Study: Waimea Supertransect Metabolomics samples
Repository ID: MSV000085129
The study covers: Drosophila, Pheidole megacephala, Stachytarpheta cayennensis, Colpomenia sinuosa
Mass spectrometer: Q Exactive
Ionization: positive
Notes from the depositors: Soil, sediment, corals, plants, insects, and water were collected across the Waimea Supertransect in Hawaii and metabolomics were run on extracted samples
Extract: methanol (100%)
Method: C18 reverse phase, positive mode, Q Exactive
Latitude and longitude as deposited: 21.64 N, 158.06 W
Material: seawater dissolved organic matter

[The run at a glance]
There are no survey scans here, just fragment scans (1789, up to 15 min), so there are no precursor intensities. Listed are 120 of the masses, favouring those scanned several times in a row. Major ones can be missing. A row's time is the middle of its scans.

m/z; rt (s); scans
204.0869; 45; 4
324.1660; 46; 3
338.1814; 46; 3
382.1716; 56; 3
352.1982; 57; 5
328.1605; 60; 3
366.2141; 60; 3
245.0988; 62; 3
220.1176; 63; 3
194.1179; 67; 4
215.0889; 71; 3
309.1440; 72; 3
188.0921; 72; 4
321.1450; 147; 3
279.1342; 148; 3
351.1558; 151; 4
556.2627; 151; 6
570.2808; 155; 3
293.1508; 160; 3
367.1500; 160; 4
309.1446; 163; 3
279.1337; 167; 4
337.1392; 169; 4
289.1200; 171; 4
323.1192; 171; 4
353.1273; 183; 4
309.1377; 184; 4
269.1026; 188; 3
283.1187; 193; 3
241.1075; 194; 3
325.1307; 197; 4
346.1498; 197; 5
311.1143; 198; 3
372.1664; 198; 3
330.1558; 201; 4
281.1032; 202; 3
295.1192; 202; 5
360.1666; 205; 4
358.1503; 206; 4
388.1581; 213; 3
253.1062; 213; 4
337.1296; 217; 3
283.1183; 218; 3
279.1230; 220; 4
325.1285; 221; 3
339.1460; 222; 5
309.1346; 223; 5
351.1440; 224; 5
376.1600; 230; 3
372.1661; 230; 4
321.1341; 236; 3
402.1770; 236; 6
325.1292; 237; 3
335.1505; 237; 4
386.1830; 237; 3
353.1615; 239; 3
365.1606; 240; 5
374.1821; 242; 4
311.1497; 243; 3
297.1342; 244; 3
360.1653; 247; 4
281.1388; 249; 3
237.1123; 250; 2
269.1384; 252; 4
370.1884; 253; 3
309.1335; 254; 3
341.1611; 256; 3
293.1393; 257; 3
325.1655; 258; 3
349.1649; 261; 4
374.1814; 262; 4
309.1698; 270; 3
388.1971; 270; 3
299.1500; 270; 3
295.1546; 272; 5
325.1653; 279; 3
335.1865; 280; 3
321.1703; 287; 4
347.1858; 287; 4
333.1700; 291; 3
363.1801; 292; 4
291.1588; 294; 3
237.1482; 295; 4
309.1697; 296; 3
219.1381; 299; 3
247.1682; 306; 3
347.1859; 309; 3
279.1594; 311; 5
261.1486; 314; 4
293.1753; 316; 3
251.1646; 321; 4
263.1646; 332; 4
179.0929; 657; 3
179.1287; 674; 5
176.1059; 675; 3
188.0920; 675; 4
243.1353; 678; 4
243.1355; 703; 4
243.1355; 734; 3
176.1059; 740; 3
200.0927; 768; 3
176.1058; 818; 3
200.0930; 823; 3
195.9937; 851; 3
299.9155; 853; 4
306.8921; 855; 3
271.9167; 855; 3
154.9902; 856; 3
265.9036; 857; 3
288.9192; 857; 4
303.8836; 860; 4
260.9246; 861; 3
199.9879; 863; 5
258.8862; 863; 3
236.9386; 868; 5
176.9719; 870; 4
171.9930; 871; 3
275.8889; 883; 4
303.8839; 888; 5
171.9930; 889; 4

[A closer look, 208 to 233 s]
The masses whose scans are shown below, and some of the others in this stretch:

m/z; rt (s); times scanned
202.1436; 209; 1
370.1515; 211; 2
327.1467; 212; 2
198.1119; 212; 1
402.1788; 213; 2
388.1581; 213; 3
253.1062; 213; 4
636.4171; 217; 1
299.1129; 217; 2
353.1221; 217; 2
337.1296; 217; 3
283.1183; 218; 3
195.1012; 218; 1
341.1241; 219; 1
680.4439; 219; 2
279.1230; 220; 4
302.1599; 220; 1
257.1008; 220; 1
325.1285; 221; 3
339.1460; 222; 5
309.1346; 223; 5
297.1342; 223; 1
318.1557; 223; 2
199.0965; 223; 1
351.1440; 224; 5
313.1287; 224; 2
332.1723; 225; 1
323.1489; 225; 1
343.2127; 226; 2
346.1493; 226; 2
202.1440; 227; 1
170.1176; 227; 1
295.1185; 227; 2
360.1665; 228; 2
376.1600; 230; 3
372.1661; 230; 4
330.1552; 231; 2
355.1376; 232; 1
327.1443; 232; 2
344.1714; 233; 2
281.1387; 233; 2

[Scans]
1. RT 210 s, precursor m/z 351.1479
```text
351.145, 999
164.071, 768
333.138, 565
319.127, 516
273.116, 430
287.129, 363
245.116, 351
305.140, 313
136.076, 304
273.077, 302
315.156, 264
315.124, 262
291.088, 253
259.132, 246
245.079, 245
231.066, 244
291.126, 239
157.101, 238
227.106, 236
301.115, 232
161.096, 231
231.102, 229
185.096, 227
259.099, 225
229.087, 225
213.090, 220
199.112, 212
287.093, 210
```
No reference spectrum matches. Formula: undetermined. Losses from the precursor: H2O to 333.138. By mass alone: 157.101 C12H13+.

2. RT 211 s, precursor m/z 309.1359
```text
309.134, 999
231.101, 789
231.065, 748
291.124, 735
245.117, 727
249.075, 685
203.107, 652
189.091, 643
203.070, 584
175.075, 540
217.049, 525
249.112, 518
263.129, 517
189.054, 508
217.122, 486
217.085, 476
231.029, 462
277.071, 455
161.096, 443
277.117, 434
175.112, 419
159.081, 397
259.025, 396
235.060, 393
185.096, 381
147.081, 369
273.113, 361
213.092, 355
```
Reads as calcium adduct ion (CaC13H26O4Na+).

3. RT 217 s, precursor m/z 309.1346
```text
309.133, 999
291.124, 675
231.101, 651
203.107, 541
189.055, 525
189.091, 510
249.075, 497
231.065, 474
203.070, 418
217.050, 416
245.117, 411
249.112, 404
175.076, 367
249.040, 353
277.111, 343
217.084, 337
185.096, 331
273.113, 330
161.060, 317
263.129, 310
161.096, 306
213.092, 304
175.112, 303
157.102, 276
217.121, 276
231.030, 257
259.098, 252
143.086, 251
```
Fragment formulas: 291.124 C16H19O5+, 231.101 C14H15O3+, 203.107 C13H15O2+, 189.055 C11H9O3+. C16H21O6+; most likely C16H20O6 as [M+H]+. No structure assigned.

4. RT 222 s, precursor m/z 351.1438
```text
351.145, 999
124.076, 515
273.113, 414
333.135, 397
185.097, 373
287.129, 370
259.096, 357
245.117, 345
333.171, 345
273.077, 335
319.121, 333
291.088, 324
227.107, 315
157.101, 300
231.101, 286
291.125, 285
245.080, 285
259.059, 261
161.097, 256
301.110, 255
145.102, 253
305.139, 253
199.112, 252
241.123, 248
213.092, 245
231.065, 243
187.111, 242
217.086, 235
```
C18H23O7+; most likely C18H22O7 as [M+H]+. No structure assigned. This scan alone may not settle the call.

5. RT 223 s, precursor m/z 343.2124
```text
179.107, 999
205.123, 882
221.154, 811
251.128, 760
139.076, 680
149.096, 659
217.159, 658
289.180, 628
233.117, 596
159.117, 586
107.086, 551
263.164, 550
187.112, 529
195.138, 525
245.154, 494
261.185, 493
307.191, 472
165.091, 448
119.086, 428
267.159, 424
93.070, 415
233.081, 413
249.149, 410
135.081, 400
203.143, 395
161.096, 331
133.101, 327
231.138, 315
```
Fragments: 221.154 C14H21O2+, 179.107 C11H15O2+, 149.096 C10H13O+, 139.076 C8H11O2+. C18H31O6+; most likely C18H30O6 as [M+H]+. No structure assigned.

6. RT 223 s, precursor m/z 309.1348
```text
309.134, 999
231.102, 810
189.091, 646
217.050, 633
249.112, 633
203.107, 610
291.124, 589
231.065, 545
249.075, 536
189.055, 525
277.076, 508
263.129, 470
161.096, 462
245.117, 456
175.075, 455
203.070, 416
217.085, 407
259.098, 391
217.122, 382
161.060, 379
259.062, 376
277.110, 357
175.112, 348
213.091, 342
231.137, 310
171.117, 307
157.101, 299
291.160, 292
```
Fragment formulas: 249.112 C14H17O4+, 231.102 C14H15O3+, 189.091 C12H13O2+. C16H21O6+; most likely C16H20O6 as [M+H]+. No structure assigned.

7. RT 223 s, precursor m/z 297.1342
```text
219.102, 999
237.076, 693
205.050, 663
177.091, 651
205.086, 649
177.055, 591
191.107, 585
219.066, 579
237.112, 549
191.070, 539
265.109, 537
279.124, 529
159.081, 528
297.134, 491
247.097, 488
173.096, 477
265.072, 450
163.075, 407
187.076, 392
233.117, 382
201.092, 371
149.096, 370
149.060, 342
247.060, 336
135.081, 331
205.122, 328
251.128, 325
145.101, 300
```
Fragments: 237.076 C12H13O5+, 219.102 C13H15O3+, 177.091 C11H13O2+. Composition C15H21O6+; not identified further.

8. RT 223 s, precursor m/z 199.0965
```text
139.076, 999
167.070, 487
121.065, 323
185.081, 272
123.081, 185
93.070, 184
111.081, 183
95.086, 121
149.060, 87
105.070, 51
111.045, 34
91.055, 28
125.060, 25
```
Fragments: 167.070 C9H11O3+, 139.076 C8H11O2+, 121.065 C8H9O+. C10H15O4+; most likely C10H14O4 as [M+H]+. No structure assigned.

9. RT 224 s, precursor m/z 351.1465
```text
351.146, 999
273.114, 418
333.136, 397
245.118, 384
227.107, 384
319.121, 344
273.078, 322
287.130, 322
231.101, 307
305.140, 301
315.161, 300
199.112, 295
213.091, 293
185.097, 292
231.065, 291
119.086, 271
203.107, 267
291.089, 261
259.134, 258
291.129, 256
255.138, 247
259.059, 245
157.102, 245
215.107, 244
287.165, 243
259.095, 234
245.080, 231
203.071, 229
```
Tentative composition C18H23O7+. This scan alone may not settle the call.

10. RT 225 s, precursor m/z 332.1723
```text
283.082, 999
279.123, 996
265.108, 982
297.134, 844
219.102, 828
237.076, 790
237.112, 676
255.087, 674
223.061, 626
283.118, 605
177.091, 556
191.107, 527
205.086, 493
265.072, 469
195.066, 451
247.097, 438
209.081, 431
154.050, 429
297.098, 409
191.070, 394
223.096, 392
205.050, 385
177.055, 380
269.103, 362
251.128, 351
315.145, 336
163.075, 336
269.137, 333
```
Fragment formulas: 297.134 C15H21O6+, 279.123 C15H19O5+, 265.108 C14H17O5+, 237.112 C13H17O4+, 237.076 C12H13O5+, 219.102 C13H15O3+. Composition C15H26NO7+; not identified further.

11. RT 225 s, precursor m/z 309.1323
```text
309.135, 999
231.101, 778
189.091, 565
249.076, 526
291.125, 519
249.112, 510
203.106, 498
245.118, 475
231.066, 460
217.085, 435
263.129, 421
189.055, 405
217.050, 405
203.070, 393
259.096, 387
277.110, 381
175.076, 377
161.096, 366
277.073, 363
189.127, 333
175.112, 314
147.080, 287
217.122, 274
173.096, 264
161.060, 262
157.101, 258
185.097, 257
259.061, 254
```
Fragment formulas: 249.076 C13H13O5+, 231.101 C14H15O3+, 189.091 C12H13O2+. C16H21O6+; most likely C16H20O6 as [M+H]+. No structure assigned.

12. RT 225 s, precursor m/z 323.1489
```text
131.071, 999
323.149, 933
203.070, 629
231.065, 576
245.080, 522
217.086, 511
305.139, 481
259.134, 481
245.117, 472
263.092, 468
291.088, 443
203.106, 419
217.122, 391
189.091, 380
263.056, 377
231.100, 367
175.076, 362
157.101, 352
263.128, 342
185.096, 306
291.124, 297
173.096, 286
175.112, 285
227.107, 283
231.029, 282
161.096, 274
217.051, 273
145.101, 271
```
Fragment formulas: 245.080 C14H13O4+, 217.086 C13H13O3+, 203.070 C12H11O3+, 131.071 C6H11O3+. C17H23O6+; most likely C17H22O6 as [M+H]+. No structure assigned.

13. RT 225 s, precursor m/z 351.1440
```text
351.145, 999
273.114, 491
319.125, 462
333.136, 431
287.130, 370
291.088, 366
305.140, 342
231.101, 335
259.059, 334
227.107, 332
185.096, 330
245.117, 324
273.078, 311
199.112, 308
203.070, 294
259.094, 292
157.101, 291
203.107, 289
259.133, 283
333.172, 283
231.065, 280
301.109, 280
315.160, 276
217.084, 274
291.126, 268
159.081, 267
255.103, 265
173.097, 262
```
Assigned ions: 333.136 C18H21O6+, 273.114 C16H17O4+. Tentative composition C18H23O7+.

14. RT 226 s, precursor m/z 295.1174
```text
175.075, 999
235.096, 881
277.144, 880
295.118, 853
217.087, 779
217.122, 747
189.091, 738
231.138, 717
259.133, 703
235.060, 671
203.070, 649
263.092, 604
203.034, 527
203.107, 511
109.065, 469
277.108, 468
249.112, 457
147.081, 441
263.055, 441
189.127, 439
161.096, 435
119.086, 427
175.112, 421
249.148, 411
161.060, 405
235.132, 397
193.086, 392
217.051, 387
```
Fragment formulas: 235.096 C13H15O4+, 217.087 C13H13O3+, 175.075 C11H11O2+. Composition C15H19O6+; not identified further.

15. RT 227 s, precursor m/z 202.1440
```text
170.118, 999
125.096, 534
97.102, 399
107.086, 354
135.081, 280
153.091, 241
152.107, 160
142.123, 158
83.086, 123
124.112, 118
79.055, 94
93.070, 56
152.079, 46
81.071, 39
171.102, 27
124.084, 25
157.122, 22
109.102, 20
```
Fragment formulas: 170.118 C9H16NO2+, 125.096 C8H13O+, 97.102 C7H13+. C10H20NO3+; most likely C10H19NO3 as [M+H]+. No structure assigned. Class: Fatty Acyls.
Candidates for C10H19NO3 [M+H]+, with the chance of each:
  methyl 9-amino-9-oxononanoate, COC(=O)CCCCCCCC(N)=O, p=42%
  10-amino-10-oxodecanoic acid, NC(=O)CCCCCCCCC(=O)O, p=3%
  8-amino-3,6-dimethyl-8-oxooctanoic acid, CC(CCC(C)CC(=O)O)CC(N)=O, p=3%
  other, p=52%

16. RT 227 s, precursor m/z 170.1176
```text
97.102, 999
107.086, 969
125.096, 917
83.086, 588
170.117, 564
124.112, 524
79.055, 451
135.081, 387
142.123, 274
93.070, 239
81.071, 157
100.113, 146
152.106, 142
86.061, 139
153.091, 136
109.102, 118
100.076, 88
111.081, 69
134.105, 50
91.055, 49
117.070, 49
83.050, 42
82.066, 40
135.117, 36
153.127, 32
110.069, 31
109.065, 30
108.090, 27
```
Composition C9H16NO2+; not identified further. May be an in-source fragment.

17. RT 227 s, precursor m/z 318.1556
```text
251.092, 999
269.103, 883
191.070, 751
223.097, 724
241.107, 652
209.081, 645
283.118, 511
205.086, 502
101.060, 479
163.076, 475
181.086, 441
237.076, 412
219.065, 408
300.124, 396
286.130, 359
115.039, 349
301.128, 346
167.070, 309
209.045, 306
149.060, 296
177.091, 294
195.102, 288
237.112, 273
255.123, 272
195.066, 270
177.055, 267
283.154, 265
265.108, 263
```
Fragments: 269.103 C13H17O6+, 251.092 C13H15O5+, 191.070 C11H11O3+. Composition C14H24NO7+; not identified further.

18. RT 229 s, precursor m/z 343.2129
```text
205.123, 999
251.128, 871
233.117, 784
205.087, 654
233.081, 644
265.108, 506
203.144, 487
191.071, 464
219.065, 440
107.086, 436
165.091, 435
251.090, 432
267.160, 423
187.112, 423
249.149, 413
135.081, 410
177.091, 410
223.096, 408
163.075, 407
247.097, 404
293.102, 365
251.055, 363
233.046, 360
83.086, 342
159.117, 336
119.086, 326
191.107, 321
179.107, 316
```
Tentative composition C18H31O6+. This scan alone may not settle the call. Some main peaks are unassigned, so the spectrum may be mixed.

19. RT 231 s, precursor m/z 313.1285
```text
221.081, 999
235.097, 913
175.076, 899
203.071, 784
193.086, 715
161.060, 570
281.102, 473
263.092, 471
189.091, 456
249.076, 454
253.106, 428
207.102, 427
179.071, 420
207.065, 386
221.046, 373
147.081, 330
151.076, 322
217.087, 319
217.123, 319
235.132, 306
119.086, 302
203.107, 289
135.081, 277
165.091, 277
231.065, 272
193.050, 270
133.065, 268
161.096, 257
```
Assigned ions: 235.097 C13H15O4+, 221.081 C12H13O4+, 175.076 C11H11O2+. C15H21O7+; most likely C15H20O7 as [M+H]+. No structure assigned.

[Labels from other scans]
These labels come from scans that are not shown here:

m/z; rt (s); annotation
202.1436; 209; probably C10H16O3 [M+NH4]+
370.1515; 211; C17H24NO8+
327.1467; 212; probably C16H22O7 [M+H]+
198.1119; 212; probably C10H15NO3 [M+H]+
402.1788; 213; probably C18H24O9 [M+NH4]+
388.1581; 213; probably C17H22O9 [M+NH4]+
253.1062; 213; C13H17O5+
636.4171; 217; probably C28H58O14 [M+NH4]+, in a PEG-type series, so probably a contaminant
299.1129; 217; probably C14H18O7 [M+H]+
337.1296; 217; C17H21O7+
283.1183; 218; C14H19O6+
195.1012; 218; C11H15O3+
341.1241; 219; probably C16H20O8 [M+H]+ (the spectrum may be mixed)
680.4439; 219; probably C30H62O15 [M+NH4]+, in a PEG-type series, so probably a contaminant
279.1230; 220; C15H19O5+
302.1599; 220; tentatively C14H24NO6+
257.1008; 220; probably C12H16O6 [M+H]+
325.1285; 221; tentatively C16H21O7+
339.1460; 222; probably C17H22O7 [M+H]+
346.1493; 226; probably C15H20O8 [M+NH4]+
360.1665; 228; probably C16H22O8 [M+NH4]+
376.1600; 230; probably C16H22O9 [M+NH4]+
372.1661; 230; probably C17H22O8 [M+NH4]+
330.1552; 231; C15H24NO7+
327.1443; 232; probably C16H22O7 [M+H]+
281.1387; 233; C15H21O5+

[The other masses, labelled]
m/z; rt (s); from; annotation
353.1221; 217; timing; probably [M+H-H2O]+ of the molecule that gives 388.1581 (C17H22O9)
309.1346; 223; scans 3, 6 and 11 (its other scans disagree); probably C16H20O6 [M+H]+
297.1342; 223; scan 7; C15H21O6+
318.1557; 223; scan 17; C14H24NO7+
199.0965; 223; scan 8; probably C10H14O4 [M+H]+
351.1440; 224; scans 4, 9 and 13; probably C18H22O7 [M+H]+
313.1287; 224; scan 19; probably C15H20O7 [M+H]+
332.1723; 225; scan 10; C15H26NO7+
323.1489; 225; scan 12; probably C17H22O6 [M+H]+
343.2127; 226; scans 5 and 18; probably C18H30O6 [M+H]+
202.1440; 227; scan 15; probably C10H19NO3 [M+H]+
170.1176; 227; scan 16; C9H16NO2+
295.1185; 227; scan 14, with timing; probably [M+H-H2O]+ of the molecule that gives 313.1287 (C15H20O7)
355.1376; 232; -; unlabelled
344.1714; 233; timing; probably [M+NH4]+ of the molecule that gives 327.1443 (C16H22O7)

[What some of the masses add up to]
- At 213 s, 2 masses probably come from one molecule, C17H22O9: 388.1581 [M+NH4]+ and 353.1221 [M+H-H2O]+.
- At 224 s, 2 masses probably come from one molecule, C15H20O7: 313.1287 [M+H]+ and 295.1185 [M+H-H2O]+.
- At 232 s, 2 masses probably come from one molecule, C16H22O7: 327.1443 [M+H]+ and 344.1714 [M+NH4]+.